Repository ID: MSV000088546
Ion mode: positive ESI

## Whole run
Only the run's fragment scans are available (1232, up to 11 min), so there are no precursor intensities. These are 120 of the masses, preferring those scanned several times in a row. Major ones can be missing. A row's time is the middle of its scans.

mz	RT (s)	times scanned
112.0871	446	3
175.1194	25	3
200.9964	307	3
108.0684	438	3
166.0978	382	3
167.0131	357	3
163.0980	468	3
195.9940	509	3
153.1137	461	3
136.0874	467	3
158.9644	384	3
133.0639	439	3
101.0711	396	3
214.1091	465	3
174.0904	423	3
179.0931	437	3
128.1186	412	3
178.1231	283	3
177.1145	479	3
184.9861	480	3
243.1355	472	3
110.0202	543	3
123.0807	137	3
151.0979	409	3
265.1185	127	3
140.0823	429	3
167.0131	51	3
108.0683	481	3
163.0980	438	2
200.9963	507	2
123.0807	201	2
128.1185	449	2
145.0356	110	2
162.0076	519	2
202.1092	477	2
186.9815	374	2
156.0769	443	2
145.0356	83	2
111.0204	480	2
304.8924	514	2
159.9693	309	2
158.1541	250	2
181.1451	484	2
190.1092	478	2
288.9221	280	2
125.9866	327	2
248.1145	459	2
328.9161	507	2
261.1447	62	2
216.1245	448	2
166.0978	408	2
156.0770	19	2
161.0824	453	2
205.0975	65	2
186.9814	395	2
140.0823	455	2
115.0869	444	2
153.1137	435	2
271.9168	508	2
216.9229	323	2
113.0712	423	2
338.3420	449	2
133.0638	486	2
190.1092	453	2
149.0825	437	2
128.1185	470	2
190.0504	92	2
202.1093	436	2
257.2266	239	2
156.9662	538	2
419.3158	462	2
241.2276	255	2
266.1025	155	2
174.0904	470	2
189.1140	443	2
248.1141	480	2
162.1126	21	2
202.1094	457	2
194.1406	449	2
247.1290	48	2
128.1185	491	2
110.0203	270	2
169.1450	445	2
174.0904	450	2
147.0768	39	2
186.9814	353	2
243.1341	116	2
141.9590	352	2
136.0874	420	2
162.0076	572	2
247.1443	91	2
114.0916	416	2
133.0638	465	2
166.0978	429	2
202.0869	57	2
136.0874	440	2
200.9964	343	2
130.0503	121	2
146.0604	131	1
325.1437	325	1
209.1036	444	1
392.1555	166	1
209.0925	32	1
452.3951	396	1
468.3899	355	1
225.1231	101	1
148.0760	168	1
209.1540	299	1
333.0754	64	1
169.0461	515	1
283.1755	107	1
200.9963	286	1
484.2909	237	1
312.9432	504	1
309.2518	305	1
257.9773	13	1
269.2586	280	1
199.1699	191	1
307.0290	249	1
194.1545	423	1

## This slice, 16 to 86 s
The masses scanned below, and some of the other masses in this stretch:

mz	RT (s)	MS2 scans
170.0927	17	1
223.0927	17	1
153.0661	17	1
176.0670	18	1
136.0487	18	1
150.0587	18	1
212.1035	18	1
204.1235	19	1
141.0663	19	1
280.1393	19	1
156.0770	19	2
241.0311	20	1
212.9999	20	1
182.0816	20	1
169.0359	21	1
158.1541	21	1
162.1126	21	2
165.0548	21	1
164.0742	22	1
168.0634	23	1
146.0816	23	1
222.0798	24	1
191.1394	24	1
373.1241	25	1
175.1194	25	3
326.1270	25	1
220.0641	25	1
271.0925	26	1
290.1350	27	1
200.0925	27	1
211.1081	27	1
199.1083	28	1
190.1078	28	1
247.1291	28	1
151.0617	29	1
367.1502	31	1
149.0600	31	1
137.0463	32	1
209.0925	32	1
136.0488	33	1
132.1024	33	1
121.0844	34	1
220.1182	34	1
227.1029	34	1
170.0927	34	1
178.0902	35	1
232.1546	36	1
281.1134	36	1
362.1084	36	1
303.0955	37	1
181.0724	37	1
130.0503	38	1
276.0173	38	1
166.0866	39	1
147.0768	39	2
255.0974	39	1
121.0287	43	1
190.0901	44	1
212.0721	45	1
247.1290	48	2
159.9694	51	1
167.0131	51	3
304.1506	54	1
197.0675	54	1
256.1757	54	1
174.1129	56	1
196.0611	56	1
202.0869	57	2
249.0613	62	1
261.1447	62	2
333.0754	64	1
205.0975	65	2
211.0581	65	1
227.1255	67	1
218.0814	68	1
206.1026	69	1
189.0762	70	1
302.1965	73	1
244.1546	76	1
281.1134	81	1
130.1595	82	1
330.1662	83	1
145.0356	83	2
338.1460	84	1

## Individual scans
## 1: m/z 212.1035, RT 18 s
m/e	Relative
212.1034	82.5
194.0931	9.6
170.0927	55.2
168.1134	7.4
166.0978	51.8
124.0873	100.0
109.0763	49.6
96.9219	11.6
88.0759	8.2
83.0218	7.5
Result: Assigned product ions: 194.0931 C9H12N3O2+, 170.0927 C7H12N3O2+, 168.1134 C8H14N3O+, 166.0978 C8H12N3O+, 124.0873 C6H10N3+, 109.0763 C6H9N2+. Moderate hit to N-Acetyl-3-methylhistidine, CC(=O)NC(Cc1cncn1C)C(=O)O; C9H13N3O3 as [M+H]+. The formula is firmer than the structure. (Organic acids and derivatives / Carboxylic acids and derivatives)

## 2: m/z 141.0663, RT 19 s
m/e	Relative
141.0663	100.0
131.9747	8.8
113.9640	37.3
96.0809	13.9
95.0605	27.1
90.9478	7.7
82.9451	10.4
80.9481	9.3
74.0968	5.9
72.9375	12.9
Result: Tentative composition C6H9N2O2+.

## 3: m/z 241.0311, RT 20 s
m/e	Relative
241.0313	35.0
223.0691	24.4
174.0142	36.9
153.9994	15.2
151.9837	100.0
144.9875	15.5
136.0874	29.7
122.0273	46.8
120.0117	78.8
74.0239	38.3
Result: Fragments: 151.9837 C3H6NO2S2+, 120.0117 C3H6NO2S+. Tentative: Cystine (C6H12N2O4S2, [M+H]+), NC(CSSCC(N)C(=O)O)C(=O)O, or a close isomer. Class: Organic acids and derivatives / Carboxylic acids and derivatives.

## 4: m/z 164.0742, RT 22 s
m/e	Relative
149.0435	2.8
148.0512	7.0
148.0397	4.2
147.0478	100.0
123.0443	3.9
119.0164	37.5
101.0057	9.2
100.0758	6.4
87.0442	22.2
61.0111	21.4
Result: Assigned product ions: 147.0478 C6H11O2S+, 119.0164 C4H7O2S+. Composition C6H14NO2S+; not identified further. Estimated probability 1.00. Likely class: Carboxylic acids and derivatives.

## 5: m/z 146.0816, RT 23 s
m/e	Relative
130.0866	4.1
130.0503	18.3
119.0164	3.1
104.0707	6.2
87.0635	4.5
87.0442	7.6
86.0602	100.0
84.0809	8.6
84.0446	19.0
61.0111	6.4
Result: [M+H]+ of C6H11NO3. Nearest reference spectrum 4-acetamidobutanoate, OC(=O)CCCNC(C)=O; the fit is partial, so an isomer is as likely. (Organic acids and derivatives > Carboxylic acids and derivatives)

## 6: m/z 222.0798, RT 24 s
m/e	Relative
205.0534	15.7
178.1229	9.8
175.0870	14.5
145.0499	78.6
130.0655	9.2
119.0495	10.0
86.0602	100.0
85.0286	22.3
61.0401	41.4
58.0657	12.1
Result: Fragment formulas: 145.0499 C6H9O4+, 86.0602 C4H8NO+, 85.0286 C4H5O2+. Tentative composition C8H16NO4S+. Estimated probability 0.55.

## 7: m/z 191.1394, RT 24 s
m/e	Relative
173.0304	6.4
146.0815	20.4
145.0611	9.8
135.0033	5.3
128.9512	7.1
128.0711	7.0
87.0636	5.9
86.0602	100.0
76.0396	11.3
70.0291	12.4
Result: Composition C8H19N2O3+; not identified further. Estimated probability 0.99. Likely class: Carboxylic acids and derivatives.

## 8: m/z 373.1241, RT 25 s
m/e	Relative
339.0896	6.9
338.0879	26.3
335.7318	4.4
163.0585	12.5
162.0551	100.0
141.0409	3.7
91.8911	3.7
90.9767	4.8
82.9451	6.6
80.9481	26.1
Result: Tentative formulas, best first: C15H21N2O9+ 0.09. Neutral losses: H2O + NH3 to 338.0879.

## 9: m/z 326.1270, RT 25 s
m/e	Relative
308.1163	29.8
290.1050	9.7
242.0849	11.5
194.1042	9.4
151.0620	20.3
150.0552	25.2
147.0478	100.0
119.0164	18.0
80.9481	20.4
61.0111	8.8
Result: Fragment formulas: 308.1163 C12H22NO6S+, 147.0478 C6H11O2S+. Likely formula C12H23NO7S ([M+H]+, ion C12H24NO7S+). Estimated probability 0.83.

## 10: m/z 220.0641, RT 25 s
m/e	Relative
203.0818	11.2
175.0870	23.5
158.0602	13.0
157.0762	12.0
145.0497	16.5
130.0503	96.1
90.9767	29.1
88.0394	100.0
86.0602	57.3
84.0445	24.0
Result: Assigned product ions: 130.0503 C5H8NO3+, 88.0394 C3H6NO2+. Likely formula C8H13NO4S ([M+H]+, ion C8H14NO4S+). Estimated probability 0.93. Likely class: Carboxylic acids and derivatives.
Possible structures for C8H13NO4S [M+H]+ (probability):
  N-acetyl-S-(1Z)-propenyl-cysteine-sulfoxide, CC=CS(=O)CC(NC(C)=O)C(=O)O, p=0.19
  other, p=0.81

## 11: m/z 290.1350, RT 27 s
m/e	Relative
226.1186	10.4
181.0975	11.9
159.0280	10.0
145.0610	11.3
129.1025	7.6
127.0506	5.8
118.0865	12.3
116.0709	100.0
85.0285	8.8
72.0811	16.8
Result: Fragments: 116.0709 C5H10NO2+, 72.0811 C4H10N+. Likely formula C11H19N3O6 ([M+H]+, ion C11H20N3O6+). Estimated probability 0.99.
Possible structures for C11H19N3O6 [M+H]+ (probability):
  Asp-Gly-Val, CC(C)C(NC(=O)CNC(=O)C(N)CC(=O)O)C(=O)O, p=0.45
  other, p=0.55

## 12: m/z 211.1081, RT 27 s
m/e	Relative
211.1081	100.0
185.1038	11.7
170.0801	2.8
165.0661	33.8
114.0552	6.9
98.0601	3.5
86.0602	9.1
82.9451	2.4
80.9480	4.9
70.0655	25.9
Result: Tentative composition C10H15N2O3+. Another ion of the same compound would help confirm this. Estimated probability 0.59.

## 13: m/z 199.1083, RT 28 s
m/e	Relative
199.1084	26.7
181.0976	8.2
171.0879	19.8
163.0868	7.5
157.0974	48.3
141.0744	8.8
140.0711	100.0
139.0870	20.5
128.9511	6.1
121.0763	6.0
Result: Assigned product ions: 181.0976 C9H13N2O2+, 157.0974 C7H13N2O2+, 140.0711 C7H10NO2+, 139.0870 C7H11N2O+. Likely formula C9H14N2O3 ([M+H]+, ion C9H15N2O3+). Estimated probability 0.82.

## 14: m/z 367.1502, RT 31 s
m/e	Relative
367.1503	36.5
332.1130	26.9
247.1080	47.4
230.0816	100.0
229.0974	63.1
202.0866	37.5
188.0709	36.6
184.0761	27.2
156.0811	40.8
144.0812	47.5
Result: Assigned product ions: 230.0816 C13H12NO3+, 229.0974 C13H13N2O2+. Likely 1-beta-D-Glucopyranosyl-L-tryptophan, NC(Cc1cn(C2OC(CO)C(O)C(O)C2O)c2ccccc12)C(=O)O or a close isomer (C17H22N2O7, [M+H]+). Estimated probability 0.74.

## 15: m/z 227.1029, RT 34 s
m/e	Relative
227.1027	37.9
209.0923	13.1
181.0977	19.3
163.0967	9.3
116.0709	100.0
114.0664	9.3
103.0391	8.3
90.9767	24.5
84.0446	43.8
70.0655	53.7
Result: Characteristic ions: 70.0655 pyrrolinium (proline/pyrrolidine immonium). C10H14N2O4, [M+H]+: PyroGlu-Pro or an isomer (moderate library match). O=C1CCC(C(=O)N2CCCC2C(=O)O)N1. Belongs to Organic acids and derivatives > Carboxylic acids and derivatives.

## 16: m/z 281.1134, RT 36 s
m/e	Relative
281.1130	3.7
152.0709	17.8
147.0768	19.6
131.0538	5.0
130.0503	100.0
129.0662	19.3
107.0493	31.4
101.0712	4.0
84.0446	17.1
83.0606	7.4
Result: Assigned ions: 147.0768 C5H11N2O3+, 130.0503 C5H8NO3+, 107.0493 C7H7O+. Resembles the [M+H]+ spectrum of a known compound (NC(=O)CCC(NC(=O)CCc1ccccc1)C(=O)O, m/z 279.1339); the precursor differs by +O -CH2. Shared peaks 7, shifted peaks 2. Ion C13H17N2O5+, neutral C13H16N2O5.

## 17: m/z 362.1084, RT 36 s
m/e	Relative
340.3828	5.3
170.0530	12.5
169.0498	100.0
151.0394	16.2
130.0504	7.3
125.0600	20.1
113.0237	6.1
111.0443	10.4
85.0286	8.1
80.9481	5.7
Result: Assigned product ions: 169.0498 C8H9O4+, 151.0394 C8H7O3+, 125.0600 C7H9O2+. Tentatively Vanillic acid 4-O-glucuronide, COc1cc(C(=O)O)ccc1OC1OC(C(=O)O)C(O)C(O)C1O or a related isomer (C14H16O10, [M+NH4]+). Estimated probability 0.50.
Possible structures for C14H16O10 [M+NH4]+ (probability):
  Vanillic acid 4-O-glucuronide, COc1cc(C(=O)O)ccc1OC1OC(C(=O)O)C(O)C(O)C1O, p=0.09
  Vanillic acid glucuronide, COc1cc(C(=O)OC2OC(C(=O)O)C(O)C(O)C2O)ccc1O, p=0.08
  Isovanillic acid glucuronide, COc1ccc(C(=O)OC2OC(C(=O)O)C(O)C(O)C2O)cc1O, p=0.03
  other, p=0.80

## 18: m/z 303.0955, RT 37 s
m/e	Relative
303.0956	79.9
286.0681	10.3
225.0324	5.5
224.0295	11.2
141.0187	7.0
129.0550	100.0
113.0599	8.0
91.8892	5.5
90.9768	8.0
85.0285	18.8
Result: Appears at about the same time as scan 16, and the two masses fit one molecule, C13H16N2O5, as [M+H]+ there and [M+Na]+ here. So this ion is probably C13H16N2NaO5+.

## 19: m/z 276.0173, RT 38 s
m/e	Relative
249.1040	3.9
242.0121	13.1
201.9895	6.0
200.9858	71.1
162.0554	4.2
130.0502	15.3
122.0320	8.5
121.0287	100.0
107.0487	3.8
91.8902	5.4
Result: Fragment formulas: 200.9858 C7H5O5S+, 121.0287 C7H5O2+. Likely formula C9H9NO7S ([M+H]+, ion C9H10NO7S+). Estimated probability 0.97. Likely class: Carboxylic acids and derivatives.
Possible structures for C9H9NO7S [M+H]+ (probability):
  4-Hydroxyhippuric acid sulfate, O=C(O)CNC(=O)c1cccc(OS(=O)(=O)O)c1, p=0.21
  other, p=0.79

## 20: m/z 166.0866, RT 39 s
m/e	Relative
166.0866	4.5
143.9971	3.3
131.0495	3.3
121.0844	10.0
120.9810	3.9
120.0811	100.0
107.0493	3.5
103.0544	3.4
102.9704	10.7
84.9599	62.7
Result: Composition C9H12NO2+; not identified further. Possibly formed in the source. Estimated probability 1.00.

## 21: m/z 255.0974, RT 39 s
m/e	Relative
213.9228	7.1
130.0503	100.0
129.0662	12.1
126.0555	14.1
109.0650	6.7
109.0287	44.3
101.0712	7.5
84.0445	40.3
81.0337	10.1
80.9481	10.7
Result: Peaks explained: 130.0503 C5H8NO3+, 126.0555 C6H8NO2+, 109.0287 C6H5O2+, 84.0445 C4H6NO+. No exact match. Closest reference: a known compound, CC=CC=CC(=O)NC(CCC(N)=O)C(=O)O ([M+H]+ 241.1183), shifted by +13.9793 (+O -H2). (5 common, 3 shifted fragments) So [M+H]+ of C11H14N2O5. The link is tentative.

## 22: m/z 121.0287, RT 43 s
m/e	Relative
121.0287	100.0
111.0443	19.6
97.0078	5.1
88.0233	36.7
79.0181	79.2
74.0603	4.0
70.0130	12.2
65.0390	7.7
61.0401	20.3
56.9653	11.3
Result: Assigned ions: 79.0181 C5H3O+, 65.0390 C5H5+. Tentative composition C7H5O2+.

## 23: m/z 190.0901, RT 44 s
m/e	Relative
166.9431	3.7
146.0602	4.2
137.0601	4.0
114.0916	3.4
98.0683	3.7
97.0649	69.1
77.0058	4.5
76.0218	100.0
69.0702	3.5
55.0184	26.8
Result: Peaks explained: 97.0649 C6H9O+, 77.0058 C2H5OS+, 76.0218 C2H6NS+, 55.0184 C3H3O+. Tentative composition C8H16NO2S+. Estimated probability 0.65.

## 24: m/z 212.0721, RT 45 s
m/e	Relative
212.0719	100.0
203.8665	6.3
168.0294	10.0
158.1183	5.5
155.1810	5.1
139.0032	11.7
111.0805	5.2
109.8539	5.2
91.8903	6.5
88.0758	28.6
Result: Fragments with one fitting formula: 111.0805 C7H11O+, 88.0758 C4H10NO+.

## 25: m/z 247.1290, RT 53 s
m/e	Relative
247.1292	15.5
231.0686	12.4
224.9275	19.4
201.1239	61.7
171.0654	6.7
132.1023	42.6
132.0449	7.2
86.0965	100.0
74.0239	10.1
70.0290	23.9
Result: Peaks explained: 201.1239 C9H17N2O3+, 132.1023 C6H14NO2+, 86.0965 C5H12N+, 70.0290 C3H4NO+. Likely formula C10H18N2O5 ([M+H]+, ion C10H19N2O5+). Estimated probability 0.95.
Possible structures for C10H18N2O5 [M+H]+ (probability):
  beta-Aspartylleucine, CC(C)CC(NC(=O)CC(N)C(=O)O)C(=O)O, p=0.43
  Asp-Ile, CCC(C)C(NC(=O)C(N)CC(=O)O)C(=O)O, p=0.03
  other, p=0.54

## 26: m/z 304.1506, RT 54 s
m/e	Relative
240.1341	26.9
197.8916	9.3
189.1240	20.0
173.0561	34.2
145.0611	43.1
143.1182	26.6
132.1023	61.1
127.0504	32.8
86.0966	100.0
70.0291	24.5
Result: Fragment formulas: 132.1023 C6H14NO2+, 86.0966 C5H12N+. Likely formula C12H21N3O6 ([M+H]+, ion C12H22N3O6+). Estimated probability 0.96.

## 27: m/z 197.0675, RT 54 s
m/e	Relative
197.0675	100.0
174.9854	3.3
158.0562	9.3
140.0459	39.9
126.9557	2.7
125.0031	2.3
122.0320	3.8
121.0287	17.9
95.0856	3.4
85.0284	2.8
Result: Likely formula C7H8N4O3 ([M+H]+, ion C7H9N4O3+). Estimated probability 0.94. Likely class: Imidazopyrimidines.
Possible structures for C7H8N4O3 [M+H]+ (probability):
  1,7-dimethyluric acid, Cn1c(=O)[nH]c2[nH]c(=O)n(C)c2c1=O, p=0.36
  1,3-dimethyluric acid, Cn1c(=O)c2[nH]c(=O)[nH]c2n(C)c1=O, p=0.05
  1,9-dimethyluric acid, Cn1c(=O)[nH]c2c([nH]c(=O)n2C)c1=O, p=0.04
  other, p=0.55

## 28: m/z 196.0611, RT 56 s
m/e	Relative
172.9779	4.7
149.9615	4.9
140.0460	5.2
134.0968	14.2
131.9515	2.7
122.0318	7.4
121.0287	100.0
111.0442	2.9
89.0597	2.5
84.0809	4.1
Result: Composition C9H10NO4+; not identified further. Estimated probability 1.00. Likely class: Carboxylic acids and derivatives.

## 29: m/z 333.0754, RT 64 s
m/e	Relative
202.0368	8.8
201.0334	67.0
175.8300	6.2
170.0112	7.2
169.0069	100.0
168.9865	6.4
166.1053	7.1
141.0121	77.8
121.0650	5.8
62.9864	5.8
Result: Peaks explained: 169.0069 C6H5N2O2S+, 141.0121 C5H5N2OS+. Likely COC(=O)Cc1cn(C2OC(CO)C(O)C2O)c(=S)[nH]c1=O (C12H16N2O7S, [M+H]+). Estimated probability 0.72. Likely class: Pyrimidine nucleosides.
Possible structures (probability):
  COC(=O)Cc1cn(C2OC(CO)C(O)C2O)c(=S)[nH]c1=O as [M+H]+, p=0.72
  COC(=O)CSc1[nH]c(=O)cc[n+]1C1OC(CO)C(O)C1O as [M+H]+, p=0.04
  other, p=0.24

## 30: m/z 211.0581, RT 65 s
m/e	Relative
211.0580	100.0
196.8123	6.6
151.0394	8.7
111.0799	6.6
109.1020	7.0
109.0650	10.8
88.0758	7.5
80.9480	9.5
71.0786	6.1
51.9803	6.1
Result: Composition C8H12NaO5+; not identified further. Another ion of the same compound would help confirm this.

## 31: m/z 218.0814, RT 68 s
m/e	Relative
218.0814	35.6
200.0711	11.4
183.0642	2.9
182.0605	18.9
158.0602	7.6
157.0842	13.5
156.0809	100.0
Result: Assigned ions: 182.0605 C12H8NO+, 156.0809 C11H10N+. Likely formula C12H11NO3 ([M+H]+, ion C12H12NO3+). Estimated probability 1.00.
Possible structures for C12H11NO3 [M+H]+ (probability):
  3-hydroxy-3-quinolin-8-ylpropanoic acid, O=C(O)CC(O)c1cccc2cccnc12, p=0.19
  3-hydroxy-3-quinolin-2-ylpropanoic acid, O=C(O)CC(O)c1ccc2ccccc2n1, p=0.09
  other, p=0.72

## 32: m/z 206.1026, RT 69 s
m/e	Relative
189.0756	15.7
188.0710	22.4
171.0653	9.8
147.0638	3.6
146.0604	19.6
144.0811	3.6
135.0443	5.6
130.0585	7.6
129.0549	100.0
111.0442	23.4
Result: Fragments: 129.0549 C6H9O3+, 111.0442 C6H7O2+. Likely formula C8H12O5 ([M+NH4]+, ion C8H16NO5+). Estimated probability 0.99.
Possible structures for C8H12O5 [M+NH4]+ (probability):
  2-[(2S,5R)-5-(carboxymethyl)oxolan-2-yl]acetic acid, O=C(O)CC1CCC(CC(=O)O)O1, p=0.28
  other, p=0.72

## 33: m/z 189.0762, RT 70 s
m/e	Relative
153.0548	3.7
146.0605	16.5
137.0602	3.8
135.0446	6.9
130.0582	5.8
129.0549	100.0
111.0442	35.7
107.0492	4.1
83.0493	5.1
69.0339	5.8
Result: Elutes with scan 32, and the two masses fit one molecule, C8H12O5, as [M+NH4]+ there and [M+H]+ here. So this ion is probably C8H13O5+.

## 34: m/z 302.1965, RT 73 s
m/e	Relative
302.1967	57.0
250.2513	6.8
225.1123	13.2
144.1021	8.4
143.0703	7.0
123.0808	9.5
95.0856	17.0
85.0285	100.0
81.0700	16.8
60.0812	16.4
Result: Fragment formulas: 225.1123 C12H17O4+, 123.0808 C8H11O+, 95.0856 C7H11+, 85.0285 C4H5O2+, 81.0700 C6H9+, 60.0812 C3H10N+. Fragments are those of a acylcarnitine. Mass fits CAR 8:1;O, C15H27NO5, as [M+H]+.

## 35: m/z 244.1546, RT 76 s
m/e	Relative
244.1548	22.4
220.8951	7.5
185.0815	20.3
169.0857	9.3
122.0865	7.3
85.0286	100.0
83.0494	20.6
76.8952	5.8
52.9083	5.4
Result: Fragments: 185.0815 C9H13O4+, 85.0286 C4H5O2+, 83.0494 C5H7O+. Composition C12H22NO4+; not identified further. Estimated probability 1.00. Likely class: Fatty Acyls.

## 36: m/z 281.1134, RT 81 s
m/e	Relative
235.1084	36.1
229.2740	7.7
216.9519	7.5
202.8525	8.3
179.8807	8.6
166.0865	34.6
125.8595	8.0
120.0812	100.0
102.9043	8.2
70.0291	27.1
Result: Assigned ions: 235.1084 C12H15N2O3+, 166.0865 C9H12NO2+, 120.0812 C8H10N+, 70.0291 C3H4NO+. [M+H]+ of C13H16N2O5; best candidate, uncertain: beta-aspartyl-phenylalanine, NC(CC(=O)NC(Cc1ccccc1)C(=O)O)C(=O)O. Estimated probability 0.58.
Possible structures for C13H16N2O5 [M+H]+ (probability):
  beta-aspartyl-phenylalanine, NC(CC(=O)NC(Cc1ccccc1)C(=O)O)C(=O)O, p=0.58
  Asp-Phe, NC(CC(=O)O)C(=O)NC(Cc1ccccc1)C(=O)O, p=0.05
  other, p=0.37

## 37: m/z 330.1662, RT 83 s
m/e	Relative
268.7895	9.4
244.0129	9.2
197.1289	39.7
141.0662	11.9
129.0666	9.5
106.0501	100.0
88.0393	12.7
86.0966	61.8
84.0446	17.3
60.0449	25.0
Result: Fragment formulas: 197.1289 C10H17N2O2+, 106.0501 C3H8NO3+, 88.0393 C3H6NO2+, 86.0966 C5H12N+, 84.0446 C4H6NO+, 60.0449 C2H6NO+. Composition C14H24N3O6+; not identified further. Estimated probability 1.00. Likely class: Carboxylic acids and derivatives.
Possible structures (probability):
  Glu-Leu-Ser, CC(C)CC(NC(=O)C(N)CCC(=O)O)C(=O)NC(CO)C(=O)O as [M+H-H2O]+, p=0.12
  CC(C)CC(NC(=O)C1CCC(=O)N1)C(=O)NC(CO)C(=O)O as [M+H]+ (in silico), p=0.07
  Glu-Ile-Ser, CCC(C)C(NC(=O)C(N)CCC(=O)O)C(=O)NC(CO)C(=O)O as [M+H-H2O]+, p=0.04
  other, p=0.77

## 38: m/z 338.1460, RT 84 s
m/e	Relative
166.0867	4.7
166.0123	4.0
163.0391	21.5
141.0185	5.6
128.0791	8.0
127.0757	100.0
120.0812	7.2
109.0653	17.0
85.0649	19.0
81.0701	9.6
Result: Assigned product ions: 163.0391 C9H7O3+, 127.0757 C7H11O2+, 109.0653 C7H9O+, 85.0649 C5H9O+. Likely formula C13H20O9 ([M+NH4]+, ion C13H24NO9+). Estimated probability 0.83.

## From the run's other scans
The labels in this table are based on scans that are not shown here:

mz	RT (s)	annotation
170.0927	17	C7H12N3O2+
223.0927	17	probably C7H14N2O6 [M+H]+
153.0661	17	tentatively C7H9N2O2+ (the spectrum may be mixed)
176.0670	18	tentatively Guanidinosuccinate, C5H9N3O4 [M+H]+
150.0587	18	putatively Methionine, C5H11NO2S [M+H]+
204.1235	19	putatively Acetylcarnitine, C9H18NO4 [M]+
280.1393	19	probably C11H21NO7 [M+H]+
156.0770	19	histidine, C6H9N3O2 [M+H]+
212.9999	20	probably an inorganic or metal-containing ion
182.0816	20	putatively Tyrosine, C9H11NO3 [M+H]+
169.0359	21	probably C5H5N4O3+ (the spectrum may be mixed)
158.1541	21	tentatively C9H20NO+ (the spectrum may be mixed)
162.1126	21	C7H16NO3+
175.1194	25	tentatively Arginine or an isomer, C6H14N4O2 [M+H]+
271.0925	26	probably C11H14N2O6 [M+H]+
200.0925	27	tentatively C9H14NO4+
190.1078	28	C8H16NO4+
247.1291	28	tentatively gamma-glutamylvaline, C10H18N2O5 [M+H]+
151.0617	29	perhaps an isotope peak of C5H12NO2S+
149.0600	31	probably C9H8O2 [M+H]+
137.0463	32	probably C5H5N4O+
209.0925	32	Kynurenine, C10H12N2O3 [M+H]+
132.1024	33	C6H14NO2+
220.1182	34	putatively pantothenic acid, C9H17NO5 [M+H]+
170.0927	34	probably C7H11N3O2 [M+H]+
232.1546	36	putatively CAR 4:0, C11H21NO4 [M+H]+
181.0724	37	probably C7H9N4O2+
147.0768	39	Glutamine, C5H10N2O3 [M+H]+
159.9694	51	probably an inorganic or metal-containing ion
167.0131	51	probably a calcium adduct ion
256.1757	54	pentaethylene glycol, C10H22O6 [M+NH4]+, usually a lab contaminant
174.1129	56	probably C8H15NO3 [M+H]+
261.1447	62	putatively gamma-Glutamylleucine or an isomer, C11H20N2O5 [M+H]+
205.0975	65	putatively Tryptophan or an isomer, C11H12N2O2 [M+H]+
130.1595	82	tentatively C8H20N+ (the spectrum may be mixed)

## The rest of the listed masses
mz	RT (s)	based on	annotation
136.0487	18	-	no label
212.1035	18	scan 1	tentatively N-Acetyl-3-methylhistidine or an isomer, C9H13N3O3 [M+H]+
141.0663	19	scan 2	tentatively C6H9N2O2+
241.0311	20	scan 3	tentatively Cystine or an isomer, C6H12N2O4S2 [M+H]+
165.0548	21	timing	probably [M+H-NH3]+ of the molecule that gives 182.0816 (putatively Tyrosine)
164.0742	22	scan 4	C6H14NO2S+
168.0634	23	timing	probably [M+Na]+ of the molecule that gives 146.0816 (tentatively 4-acetamidobutanoate or an isomer)
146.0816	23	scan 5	tentatively 4-acetamidobutanoate or an isomer, C6H11NO3 [M+H]+
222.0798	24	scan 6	tentatively C8H16NO4S+
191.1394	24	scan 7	C8H19N2O3+
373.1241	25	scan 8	no label
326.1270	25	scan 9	probably C12H23NO7S [M+H]+
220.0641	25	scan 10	probably C8H13NO4S [M+H]+
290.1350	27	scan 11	probably C11H19N3O6 [M+H]+
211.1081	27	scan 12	tentatively C10H15N2O3+
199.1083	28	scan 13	probably C9H14N2O3 [M+H]+
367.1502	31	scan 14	likely 1-beta-D-Glucopyranosyl-L-tryptophan or an isomer, C17H22N2O7 [M+H]+
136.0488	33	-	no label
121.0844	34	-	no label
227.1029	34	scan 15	tentatively PyroGlu-Pro or an isomer, C10H14N2O4 [M+H]+
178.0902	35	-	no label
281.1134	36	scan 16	probably C13H16N2O5 [M+H]+
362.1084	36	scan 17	tentatively Vanillic acid 4-O-glucuronide or an isomer, C14H16O10 [M+NH4]+
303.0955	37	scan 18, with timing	probably [M+Na]+ of the molecule that gives 281.1134 (C13H16N2O5)
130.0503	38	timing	probably [M+H-NH3]+ of the molecule that gives 147.0768 (Glutamine)
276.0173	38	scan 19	probably C9H9NO7S [M+H]+
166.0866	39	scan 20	C9H12NO2+
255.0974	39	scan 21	probably C11H14N2O5 [M+H]+
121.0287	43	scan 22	tentatively C7H5O2+
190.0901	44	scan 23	tentatively C8H16NO2S+
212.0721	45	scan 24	no label
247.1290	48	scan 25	probably C10H18N2O5 [M+H]+
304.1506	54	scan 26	probably C12H21N3O6 [M+H]+
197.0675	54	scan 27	probably C7H8N4O3 [M+H]+
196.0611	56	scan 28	C9H10NO4+
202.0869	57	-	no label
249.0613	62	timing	probably [M+2Na-H]+ of the molecule that gives 205.0975 (putatively Tryptophan or an isomer)
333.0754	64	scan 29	likely COC(=O)Cc1cn(C2OC(CO)C(O)C2O)c(=S)[nH]c1=O, C12H16N2O7S [M+H]+
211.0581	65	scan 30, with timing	probably [M+Na]+ of the molecule that gives 206.1026 (C8H12O5)
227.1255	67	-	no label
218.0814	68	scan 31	probably C12H11NO3 [M+H]+
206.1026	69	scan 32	probably C8H12O5 [M+NH4]+
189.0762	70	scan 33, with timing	probably [M+H]+ of the molecule that gives 206.1026 (C8H12O5)
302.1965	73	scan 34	CAR 8:1;O, C15H27NO5 [M+H]+
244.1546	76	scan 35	C12H22NO4+
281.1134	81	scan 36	tentatively beta-aspartyl-phenylalanine, C13H16N2O5 [M+H]+
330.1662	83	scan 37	C14H24N3O6+
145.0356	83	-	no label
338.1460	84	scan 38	probably C13H20O9 [M+NH4]+

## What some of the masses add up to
- At 20 s, 2 masses probably come from one molecule, putatively Tyrosine (C9H11NO3): 182.0816 [M+H]+ and 165.0548 [M+H-NH3]+.
- At 23 s, 2 masses probably come from one molecule, tentatively 4-acetamidobutanoate or an isomer (C6H11NO3): 146.0816 [M+H]+ and 168.0634 [M+Na]+.
- At 36 s, 2 masses probably come from one molecule, C13H16N2O5: 281.1134 [M+H]+ and 303.0955 [M+Na]+.
- At 39 s, 2 masses probably come from one molecule, Glutamine (C5H10N2O3): 147.0768 [M+H]+ and 130.0503 [M+H-NH3]+.
- At 65 s, 2 masses probably come from one molecule, putatively Tryptophan or an isomer (C11H12N2O2): 205.0975 [M+H]+ and 249.0613 [M+2Na-H]+.
- At 69 s, 3 masses probably come from one molecule, C8H12O5: 206.1026 [M+NH4]+, 189.0762 [M+H]+ and 211.0581 [M+Na]+.